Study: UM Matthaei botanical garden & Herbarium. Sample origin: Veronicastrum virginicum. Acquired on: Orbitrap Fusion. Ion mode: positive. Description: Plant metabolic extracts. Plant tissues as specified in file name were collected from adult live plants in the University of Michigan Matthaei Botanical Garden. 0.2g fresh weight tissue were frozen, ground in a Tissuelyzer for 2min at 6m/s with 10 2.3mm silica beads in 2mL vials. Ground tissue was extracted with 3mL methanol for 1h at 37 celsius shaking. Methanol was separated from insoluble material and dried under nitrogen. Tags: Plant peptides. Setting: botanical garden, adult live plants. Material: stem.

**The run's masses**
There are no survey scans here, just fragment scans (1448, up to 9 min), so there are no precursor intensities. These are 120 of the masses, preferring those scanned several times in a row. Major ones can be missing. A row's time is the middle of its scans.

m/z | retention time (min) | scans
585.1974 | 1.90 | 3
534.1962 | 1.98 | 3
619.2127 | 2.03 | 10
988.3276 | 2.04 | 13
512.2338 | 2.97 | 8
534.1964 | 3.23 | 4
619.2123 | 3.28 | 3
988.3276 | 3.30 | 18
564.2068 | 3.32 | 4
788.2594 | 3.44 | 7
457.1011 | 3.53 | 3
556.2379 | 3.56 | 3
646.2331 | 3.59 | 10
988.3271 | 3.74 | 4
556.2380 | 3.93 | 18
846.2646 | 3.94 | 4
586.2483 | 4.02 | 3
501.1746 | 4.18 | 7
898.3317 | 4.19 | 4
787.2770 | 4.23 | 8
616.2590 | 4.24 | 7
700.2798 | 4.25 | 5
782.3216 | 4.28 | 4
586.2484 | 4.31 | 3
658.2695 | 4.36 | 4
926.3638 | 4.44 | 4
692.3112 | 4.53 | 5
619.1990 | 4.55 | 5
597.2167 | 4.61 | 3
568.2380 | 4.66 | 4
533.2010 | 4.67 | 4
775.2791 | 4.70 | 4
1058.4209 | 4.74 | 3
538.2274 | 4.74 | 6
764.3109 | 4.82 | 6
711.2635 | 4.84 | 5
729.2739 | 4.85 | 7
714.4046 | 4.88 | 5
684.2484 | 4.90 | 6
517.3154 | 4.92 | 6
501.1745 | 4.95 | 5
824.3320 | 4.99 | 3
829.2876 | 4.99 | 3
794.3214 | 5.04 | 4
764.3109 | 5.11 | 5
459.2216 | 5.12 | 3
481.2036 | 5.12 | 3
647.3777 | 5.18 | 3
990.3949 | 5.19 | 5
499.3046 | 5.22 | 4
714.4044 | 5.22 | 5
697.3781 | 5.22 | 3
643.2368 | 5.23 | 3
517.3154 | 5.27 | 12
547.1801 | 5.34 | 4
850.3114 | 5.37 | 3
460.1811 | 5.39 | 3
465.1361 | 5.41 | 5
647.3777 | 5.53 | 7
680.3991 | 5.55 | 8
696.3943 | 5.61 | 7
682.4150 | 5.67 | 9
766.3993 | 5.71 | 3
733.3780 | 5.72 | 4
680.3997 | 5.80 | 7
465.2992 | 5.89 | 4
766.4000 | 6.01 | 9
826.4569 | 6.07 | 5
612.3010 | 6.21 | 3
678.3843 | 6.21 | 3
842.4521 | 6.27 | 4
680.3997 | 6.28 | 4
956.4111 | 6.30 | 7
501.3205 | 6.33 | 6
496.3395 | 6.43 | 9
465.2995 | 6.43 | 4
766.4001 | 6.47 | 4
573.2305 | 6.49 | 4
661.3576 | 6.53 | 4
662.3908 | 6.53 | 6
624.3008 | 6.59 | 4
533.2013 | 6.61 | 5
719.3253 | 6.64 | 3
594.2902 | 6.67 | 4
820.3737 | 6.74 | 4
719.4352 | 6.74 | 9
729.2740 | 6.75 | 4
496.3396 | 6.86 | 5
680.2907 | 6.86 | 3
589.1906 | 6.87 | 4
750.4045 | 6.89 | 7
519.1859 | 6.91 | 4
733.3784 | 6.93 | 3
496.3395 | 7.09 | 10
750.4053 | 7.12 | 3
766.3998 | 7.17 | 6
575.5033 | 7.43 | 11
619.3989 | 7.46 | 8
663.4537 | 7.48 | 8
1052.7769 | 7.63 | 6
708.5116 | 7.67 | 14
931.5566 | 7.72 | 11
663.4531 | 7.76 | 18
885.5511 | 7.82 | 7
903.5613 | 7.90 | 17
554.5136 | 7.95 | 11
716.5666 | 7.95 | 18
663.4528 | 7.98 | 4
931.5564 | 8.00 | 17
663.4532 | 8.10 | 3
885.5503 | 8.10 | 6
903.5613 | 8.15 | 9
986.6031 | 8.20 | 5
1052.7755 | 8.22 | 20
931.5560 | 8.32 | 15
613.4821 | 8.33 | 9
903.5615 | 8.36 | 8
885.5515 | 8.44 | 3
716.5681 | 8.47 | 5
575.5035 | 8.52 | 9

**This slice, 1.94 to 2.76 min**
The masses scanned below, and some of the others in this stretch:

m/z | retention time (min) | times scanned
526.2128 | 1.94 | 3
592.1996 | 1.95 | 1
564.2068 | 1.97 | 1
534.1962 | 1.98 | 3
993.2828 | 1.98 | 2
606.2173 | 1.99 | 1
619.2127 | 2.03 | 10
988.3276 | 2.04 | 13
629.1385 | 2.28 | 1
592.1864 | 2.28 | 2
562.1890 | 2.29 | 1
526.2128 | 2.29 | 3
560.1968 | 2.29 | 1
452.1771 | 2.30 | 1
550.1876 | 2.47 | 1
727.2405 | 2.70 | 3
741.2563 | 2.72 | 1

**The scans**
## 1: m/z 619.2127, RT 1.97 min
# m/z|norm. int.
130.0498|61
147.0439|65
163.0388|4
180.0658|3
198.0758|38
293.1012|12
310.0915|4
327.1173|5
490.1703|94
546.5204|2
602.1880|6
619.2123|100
Assigned ions: 490.1703 C24H28NO10+, 198.0758 C9H12NO4+, 147.0439 C9H7O2+, 130.0498 C5H8NO3+. Best ion formula, uncertain: C29H35N2O13+. Class: Carboxylic acids and derivatives.

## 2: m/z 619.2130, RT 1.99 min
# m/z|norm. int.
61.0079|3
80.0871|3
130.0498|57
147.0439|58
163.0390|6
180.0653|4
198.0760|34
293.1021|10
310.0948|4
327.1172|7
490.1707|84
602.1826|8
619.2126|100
Peaks explained: 490.1707 C24H28NO10+, 147.0439 C9H7O2+. Best ion formula, uncertain: C29H35N2O13+. Class: Carboxylic acids and derivatives.

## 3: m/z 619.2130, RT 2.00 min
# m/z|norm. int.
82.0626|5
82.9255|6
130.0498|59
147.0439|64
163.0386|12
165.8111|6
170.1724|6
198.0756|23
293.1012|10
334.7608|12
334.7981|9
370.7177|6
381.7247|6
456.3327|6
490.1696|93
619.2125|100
Fragment formulas: 490.1696 C24H28NO10+, 293.1012 C15H17O6+, 198.0756 C9H12NO4+, 163.0386 C9H7O3+, 147.0439 C9H7O2+, 130.0498 C5H8NO3+. Best ion formula, uncertain: C29H35N2O13+. Class: Carboxylic acids and derivatives.

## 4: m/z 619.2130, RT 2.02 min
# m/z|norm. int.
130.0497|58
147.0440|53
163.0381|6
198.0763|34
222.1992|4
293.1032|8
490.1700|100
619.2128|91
Fragments: 490.1700 C24H28NO10+, 130.0497 C5H8NO3+. Best ion formula, uncertain: C29H35N2O13+. Class: Carboxylic acids and derivatives.

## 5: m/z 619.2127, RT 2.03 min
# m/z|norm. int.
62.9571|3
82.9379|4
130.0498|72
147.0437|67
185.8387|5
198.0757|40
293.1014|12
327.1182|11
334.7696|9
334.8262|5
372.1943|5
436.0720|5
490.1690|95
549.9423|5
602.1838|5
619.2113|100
Best ion formula, uncertain: C29H35N2O13+. Class: Carboxylic acids and derivatives.

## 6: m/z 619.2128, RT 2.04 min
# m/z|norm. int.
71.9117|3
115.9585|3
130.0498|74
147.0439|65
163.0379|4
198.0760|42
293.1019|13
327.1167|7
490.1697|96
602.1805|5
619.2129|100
Fragments: 490.1697 C24H28NO10+, 327.1167 C26H15+, 293.1019 C15H17O6+, 198.0760 C9H12NO4+, 147.0439 C9H7O2+, 130.0498 C5H8NO3+. Best ion formula, uncertain: C29H35N2O13+. Class: Carboxylic acids and derivatives.

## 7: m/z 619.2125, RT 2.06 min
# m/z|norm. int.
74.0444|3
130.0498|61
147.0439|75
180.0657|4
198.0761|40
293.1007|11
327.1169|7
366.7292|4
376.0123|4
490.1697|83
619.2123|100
Best ion formula, uncertain: C29H35N2O13+. Class: Carboxylic acids and derivatives.

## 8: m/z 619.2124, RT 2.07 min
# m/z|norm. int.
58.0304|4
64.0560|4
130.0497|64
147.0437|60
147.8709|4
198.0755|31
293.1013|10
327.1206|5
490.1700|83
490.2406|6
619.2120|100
Assigned ions: 490.1700 C24H28NO10+, 130.0497 C5H8NO3+. Best ion formula, uncertain: C29H35N2O13+. Class: Carboxylic acids and derivatives.

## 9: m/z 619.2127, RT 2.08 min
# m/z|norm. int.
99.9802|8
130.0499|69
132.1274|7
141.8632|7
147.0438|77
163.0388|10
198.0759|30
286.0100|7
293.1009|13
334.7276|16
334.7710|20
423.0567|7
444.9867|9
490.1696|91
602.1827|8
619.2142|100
Fragment formulas: 490.1696 C24H28NO10+, 293.1009 C15H17O6+, 198.0759 C9H12NO4+, 163.0388 C9H7O3+, 147.0438 C9H7O2+, 130.0499 C5H8NO3+. Best ion formula, uncertain: C29H35N2O13+. Class: Carboxylic acids and derivatives.

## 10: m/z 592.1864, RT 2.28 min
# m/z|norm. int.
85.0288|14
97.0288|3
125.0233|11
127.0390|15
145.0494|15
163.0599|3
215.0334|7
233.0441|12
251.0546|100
Assigned product ions: 251.0546 C12H11O6+, 145.0494 C6H9O4+, 127.0390 C6H7O3+. Ion C24H34NO16+, likely [M+NH4]+ of C24H30O16; structure open.

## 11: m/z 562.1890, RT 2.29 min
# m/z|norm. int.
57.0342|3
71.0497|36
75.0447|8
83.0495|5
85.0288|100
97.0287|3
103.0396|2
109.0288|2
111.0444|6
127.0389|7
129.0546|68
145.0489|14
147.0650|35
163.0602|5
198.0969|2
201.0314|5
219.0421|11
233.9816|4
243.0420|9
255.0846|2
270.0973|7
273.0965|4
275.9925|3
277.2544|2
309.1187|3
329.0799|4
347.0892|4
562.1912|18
Assigned ions: 129.0546 C6H9O3+, 85.0288 C4H5O2+. Best ion formula, uncertain: C21H37ClNO14+.

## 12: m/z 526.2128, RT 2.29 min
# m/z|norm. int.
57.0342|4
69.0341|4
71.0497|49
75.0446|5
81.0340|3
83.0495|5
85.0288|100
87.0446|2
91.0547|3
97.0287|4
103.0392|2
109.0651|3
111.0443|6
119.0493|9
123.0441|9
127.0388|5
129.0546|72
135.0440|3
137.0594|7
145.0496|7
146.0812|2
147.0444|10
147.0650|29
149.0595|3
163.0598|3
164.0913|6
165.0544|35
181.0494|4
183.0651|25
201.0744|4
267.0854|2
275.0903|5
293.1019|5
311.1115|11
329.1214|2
Peaks explained: 147.0650 C6H11O4+, 129.0546 C6H9O3+, 85.0288 C4H5O2+, 71.0497 C4H7O+. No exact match. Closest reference: Hexopyranoside, 3,4-dimethoxyphenyl 6-O-(6-deoxy-alpha-L-mannopyranosyl)-, COc1ccc(OC2OC(COC3OC(C)C(O)C(O)C3O)C(O)C(O)C2O)cc1OC ([M+NH4]+ 480.2076), shifted by +46.0055 (+CH2O2). Likely C21H32O14, observed as [M+NH4]+. The formula is firmer than the structure.

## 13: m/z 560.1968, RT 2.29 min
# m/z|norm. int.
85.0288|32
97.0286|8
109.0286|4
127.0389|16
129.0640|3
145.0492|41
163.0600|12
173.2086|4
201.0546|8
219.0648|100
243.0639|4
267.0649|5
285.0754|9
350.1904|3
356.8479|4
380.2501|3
Assigned ions: 285.0754 C16H13O5+, 219.0648 C12H11O4+, 163.0600 C6H11O5+, 145.0492 C6H9O4+, 127.0389 C6H7O3+, 85.0288 C4H5O2+. Ion C24H34NO14+, likely [M+NH4]+ of C24H30O14; structure open. Class: Organooxygen compounds.

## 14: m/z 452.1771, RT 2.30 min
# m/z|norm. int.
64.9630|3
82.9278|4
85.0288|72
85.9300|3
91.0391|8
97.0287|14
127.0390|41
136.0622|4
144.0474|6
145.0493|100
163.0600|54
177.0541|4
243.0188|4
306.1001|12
Peaks explained: 163.0600 C6H11O5+, 145.0493 C6H9O4+, 85.0288 C4H5O2+. Ion C18H30NO12+, likely [M+NH4]+ of C18H26O12; structure open. Class: Organooxygen compounds.
Ranked candidates for C18H26O12 [M+NH4]+:
OCC1OC(OCC2OC(Oc3ccc(O)cc3)C(O)C(O)C2O)C(O)C(O)C1O 0.07
OCC1OC(OC2C(Oc3ccc(O)cc3)OC(CO)C(O)C2O)C(O)C(O)C1O 0.05
not listed 0.88

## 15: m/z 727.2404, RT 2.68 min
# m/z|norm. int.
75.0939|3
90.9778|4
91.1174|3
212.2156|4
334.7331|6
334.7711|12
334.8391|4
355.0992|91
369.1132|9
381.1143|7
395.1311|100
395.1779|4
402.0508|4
Tentative formulas, best first: C31H44NaO18+, score 0.47.

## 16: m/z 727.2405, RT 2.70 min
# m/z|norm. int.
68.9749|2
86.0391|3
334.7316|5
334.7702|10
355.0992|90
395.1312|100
Tentative formulas, best first: C31H44NaO18+, score 0.32.

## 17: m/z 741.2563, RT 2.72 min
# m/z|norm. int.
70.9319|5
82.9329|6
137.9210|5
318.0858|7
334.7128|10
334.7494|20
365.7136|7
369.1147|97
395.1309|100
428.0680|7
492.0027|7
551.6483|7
Tentative formulas, best first: C29H45N2O20+, score 0.19.

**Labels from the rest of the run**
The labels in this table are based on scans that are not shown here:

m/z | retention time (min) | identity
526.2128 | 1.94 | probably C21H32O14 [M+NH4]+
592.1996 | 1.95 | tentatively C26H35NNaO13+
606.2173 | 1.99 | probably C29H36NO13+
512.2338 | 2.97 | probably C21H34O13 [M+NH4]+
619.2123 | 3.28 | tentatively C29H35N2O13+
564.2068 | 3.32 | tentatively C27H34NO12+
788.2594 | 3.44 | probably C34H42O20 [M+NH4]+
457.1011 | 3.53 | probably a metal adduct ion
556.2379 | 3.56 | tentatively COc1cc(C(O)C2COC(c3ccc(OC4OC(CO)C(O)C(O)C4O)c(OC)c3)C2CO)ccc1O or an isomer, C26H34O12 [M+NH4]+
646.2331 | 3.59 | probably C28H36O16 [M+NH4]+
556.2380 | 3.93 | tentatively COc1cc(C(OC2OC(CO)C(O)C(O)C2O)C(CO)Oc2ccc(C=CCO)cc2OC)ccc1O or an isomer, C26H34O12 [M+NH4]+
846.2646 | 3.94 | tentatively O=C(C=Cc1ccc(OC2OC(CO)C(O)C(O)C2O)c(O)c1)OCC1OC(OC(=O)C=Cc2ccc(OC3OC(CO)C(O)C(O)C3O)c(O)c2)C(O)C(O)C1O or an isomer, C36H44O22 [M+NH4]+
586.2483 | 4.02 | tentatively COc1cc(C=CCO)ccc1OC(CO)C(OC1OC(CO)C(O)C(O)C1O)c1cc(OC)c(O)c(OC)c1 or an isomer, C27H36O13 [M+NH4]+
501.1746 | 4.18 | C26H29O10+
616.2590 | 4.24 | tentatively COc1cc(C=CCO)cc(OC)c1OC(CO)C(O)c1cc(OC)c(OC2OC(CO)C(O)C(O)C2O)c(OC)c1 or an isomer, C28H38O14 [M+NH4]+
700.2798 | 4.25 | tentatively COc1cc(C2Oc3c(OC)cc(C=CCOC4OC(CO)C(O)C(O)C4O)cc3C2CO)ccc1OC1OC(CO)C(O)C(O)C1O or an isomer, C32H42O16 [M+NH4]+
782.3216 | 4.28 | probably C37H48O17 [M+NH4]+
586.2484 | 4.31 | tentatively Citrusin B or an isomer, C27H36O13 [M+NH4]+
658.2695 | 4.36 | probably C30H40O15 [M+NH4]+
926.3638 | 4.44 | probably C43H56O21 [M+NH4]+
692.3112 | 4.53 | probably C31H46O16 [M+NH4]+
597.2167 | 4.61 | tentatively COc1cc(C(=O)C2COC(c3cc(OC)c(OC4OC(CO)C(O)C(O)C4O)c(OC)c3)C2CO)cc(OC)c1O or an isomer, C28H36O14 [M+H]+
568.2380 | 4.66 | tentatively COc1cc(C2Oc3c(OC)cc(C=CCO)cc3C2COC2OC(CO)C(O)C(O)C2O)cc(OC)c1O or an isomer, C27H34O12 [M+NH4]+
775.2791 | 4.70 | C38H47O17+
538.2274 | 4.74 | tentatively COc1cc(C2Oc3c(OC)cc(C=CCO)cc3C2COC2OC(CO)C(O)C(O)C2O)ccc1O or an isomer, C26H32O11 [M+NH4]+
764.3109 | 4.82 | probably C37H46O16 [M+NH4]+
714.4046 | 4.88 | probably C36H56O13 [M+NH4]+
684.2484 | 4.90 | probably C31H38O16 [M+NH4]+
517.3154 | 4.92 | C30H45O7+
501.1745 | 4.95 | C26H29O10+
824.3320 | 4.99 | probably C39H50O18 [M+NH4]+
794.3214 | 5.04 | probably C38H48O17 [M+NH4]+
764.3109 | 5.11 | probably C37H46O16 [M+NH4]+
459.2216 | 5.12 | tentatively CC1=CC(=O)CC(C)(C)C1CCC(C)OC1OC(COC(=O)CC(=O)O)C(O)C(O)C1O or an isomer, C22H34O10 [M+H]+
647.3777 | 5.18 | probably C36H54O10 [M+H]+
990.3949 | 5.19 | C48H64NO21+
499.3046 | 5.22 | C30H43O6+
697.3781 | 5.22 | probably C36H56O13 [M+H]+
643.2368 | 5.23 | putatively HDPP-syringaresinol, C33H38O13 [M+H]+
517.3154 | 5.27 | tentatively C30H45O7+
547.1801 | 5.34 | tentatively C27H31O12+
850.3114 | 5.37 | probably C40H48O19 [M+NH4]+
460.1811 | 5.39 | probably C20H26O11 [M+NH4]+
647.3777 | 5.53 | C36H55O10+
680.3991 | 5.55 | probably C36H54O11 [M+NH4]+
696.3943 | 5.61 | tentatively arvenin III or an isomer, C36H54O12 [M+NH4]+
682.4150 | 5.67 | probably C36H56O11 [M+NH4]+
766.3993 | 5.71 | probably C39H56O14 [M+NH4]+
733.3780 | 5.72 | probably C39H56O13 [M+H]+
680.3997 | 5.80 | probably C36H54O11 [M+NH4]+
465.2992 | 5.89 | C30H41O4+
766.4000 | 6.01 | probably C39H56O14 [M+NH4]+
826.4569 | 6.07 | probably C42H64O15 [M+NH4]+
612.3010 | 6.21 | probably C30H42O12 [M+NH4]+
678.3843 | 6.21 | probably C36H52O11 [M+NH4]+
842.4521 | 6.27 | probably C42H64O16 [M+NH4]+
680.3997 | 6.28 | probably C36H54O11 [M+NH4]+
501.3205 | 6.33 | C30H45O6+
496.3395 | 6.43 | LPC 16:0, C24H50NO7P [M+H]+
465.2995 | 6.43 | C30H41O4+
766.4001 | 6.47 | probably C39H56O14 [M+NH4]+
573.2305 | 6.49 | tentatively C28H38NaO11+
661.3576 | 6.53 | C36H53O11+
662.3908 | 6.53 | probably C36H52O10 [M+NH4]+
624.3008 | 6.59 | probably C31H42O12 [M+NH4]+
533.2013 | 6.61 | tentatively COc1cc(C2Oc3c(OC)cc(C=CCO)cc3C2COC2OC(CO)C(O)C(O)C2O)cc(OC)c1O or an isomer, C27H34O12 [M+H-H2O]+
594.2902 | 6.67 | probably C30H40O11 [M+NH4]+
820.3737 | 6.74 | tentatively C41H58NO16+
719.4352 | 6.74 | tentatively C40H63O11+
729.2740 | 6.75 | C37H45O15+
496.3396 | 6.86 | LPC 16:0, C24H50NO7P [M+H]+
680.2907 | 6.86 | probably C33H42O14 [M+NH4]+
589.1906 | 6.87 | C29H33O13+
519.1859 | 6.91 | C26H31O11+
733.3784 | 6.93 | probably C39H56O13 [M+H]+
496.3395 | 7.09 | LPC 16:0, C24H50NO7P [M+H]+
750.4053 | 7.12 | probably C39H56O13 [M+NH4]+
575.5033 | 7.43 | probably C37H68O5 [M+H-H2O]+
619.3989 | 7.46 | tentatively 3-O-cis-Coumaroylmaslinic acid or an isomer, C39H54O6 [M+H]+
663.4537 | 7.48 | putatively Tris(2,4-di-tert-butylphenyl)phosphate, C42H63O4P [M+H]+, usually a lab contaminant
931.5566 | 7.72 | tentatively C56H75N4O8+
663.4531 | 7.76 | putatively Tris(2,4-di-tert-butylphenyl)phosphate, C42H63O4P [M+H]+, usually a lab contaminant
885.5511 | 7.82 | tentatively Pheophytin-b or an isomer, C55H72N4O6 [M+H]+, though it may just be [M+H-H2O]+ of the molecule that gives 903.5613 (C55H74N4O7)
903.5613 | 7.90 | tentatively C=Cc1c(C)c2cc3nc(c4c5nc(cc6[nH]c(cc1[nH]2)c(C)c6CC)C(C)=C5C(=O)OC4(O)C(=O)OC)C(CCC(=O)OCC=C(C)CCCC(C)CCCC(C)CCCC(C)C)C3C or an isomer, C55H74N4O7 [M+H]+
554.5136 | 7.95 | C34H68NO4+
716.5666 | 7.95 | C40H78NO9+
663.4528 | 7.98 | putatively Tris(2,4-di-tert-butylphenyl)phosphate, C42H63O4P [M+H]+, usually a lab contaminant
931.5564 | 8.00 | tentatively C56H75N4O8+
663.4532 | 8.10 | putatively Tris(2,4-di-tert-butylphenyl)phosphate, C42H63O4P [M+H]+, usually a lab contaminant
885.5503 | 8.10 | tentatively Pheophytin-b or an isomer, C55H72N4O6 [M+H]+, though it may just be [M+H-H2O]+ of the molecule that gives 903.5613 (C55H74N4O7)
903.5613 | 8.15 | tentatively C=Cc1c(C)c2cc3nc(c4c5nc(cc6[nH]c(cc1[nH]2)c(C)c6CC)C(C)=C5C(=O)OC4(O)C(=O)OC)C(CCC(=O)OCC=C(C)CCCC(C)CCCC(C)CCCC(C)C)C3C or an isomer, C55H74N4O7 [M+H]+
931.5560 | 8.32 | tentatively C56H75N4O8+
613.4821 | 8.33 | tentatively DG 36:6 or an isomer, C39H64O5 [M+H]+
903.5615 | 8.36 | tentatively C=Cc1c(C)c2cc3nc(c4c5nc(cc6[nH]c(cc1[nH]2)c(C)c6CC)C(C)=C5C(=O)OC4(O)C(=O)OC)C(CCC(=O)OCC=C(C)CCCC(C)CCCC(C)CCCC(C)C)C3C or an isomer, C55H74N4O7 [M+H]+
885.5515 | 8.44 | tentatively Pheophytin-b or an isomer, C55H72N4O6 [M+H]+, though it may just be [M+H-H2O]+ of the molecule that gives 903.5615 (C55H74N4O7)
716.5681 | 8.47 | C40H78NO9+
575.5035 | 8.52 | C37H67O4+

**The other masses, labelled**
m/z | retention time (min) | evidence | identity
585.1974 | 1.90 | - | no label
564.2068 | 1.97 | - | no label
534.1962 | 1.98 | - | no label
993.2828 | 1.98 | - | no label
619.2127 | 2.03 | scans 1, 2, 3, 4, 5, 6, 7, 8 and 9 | tentatively C29H35N2O13+
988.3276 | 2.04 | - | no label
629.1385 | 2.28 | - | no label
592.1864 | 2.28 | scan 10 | probably C24H30O16 [M+NH4]+
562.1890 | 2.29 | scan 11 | tentatively C21H37ClNO14+
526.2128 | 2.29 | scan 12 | probably C21H32O14 [M+NH4]+
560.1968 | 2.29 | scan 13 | probably C24H30O14 [M+NH4]+
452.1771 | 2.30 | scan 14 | probably C18H26O12 [M+NH4]+
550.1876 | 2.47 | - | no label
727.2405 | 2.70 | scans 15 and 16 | no label
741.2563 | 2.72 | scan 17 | no label
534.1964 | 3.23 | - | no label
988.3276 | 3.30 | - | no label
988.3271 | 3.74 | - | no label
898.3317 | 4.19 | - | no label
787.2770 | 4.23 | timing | probably [M+Na]+ of the molecule that gives 782.3216 (C37H48O17)
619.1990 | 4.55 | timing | probably [M+Na]+ of the molecule that gives 597.2167 (C28H36O14)
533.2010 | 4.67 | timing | probably [M+H-H2O]+ of the molecule that gives 568.2380 (C27H34O12)
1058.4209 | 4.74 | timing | probably [2M+NH4]+ of the molecule that gives 538.2274 (C26H32O11)
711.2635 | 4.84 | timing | probably [M+H-2H2O]+ of the molecule that gives 764.3109 (C37H46O16)
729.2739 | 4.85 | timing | probably [M+H-H2O]+ of the molecule that gives 764.3109 (C37H46O16)
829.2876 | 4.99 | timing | probably [M+Na]+ of the molecule that gives 824.3320 (C39H50O18)
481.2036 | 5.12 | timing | probably [M+Na]+ of the molecule that gives 459.2216 (C22H34O10)
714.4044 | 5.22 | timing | probably [M+NH4]+ of the molecule that gives 697.3781 (C36H56O13)
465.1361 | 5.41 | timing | probably [M+Na]+ of the molecule that gives 460.1811 (C20H26O11)
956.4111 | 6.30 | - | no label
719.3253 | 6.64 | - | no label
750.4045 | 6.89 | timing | probably [M+NH4]+ of the molecule that gives 733.3784 (C39H56O13)
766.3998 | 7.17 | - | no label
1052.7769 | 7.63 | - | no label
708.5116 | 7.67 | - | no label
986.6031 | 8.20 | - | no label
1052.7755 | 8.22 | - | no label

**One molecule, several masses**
- At 4.28 min, 2 masses probably come from one molecule, C37H48O17: 782.3216 [M+NH4]+ and 787.2770 [M+Na]+.
- At 4.61 min, 2 masses probably come from one molecule, tentatively COc1cc(C(=O)C2COC(c3cc(OC)c(OC4OC(CO)C(O)C(O)C4O)c(OC)c3)C2CO)cc(OC)c1O or an isomer (C28H36O14): 597.2167 [M+H]+ and 619.1990 [M+Na]+.
- At 4.66 min, 2 masses probably come from one molecule, tentatively COc1cc(C2Oc3c(OC)cc(C=CCO)cc3C2COC2OC(CO)C(O)C(O)C2O)cc(OC)c1O or an isomer (C27H34O12): 568.2380 [M+NH4]+ and 533.2010 [M+H-H2O]+.
- At 4.74 min, 2 masses probably come from one molecule, tentatively COc1cc(C2Oc3c(OC)cc(C=CCO)cc3C2COC2OC(CO)C(O)C(O)C2O)ccc1O or an isomer (C26H32O11): 538.2274 [M+NH4]+ and 1058.4209 [2M+NH4]+.
- At 4.82 min, 3 masses probably come from one molecule, C37H46O16: 764.3109 [M+NH4]+, 729.2739 [M+H-H2O]+ and 711.2635 [M+H-2H2O]+.
- At 4.99 min, 2 masses probably come from one molecule, C39H50O18: 824.3320 [M+NH4]+ and 829.2876 [M+Na]+.
- At 5.12 min, 2 masses probably come from one molecule, tentatively CC1=CC(=O)CC(C)(C)C1CCC(C)OC1OC(COC(=O)CC(=O)O)C(O)C(O)C1O or an isomer (C22H34O10): 459.2216 [M+H]+ and 481.2036 [M+Na]+.
- At 5.22 min, 2 masses probably come from one molecule, C36H56O13: 697.3781 [M+H]+ and 714.4044 [M+NH4]+.
- At 5.39 min, 2 masses probably come from one molecule, C20H26O11: 460.1811 [M+NH4]+ and 465.1361 [M+Na]+.
- At 6.93 min, 2 masses probably come from one molecule, C39H56O13: 733.3784 [M+H]+ and 750.4045 [M+NH4]+.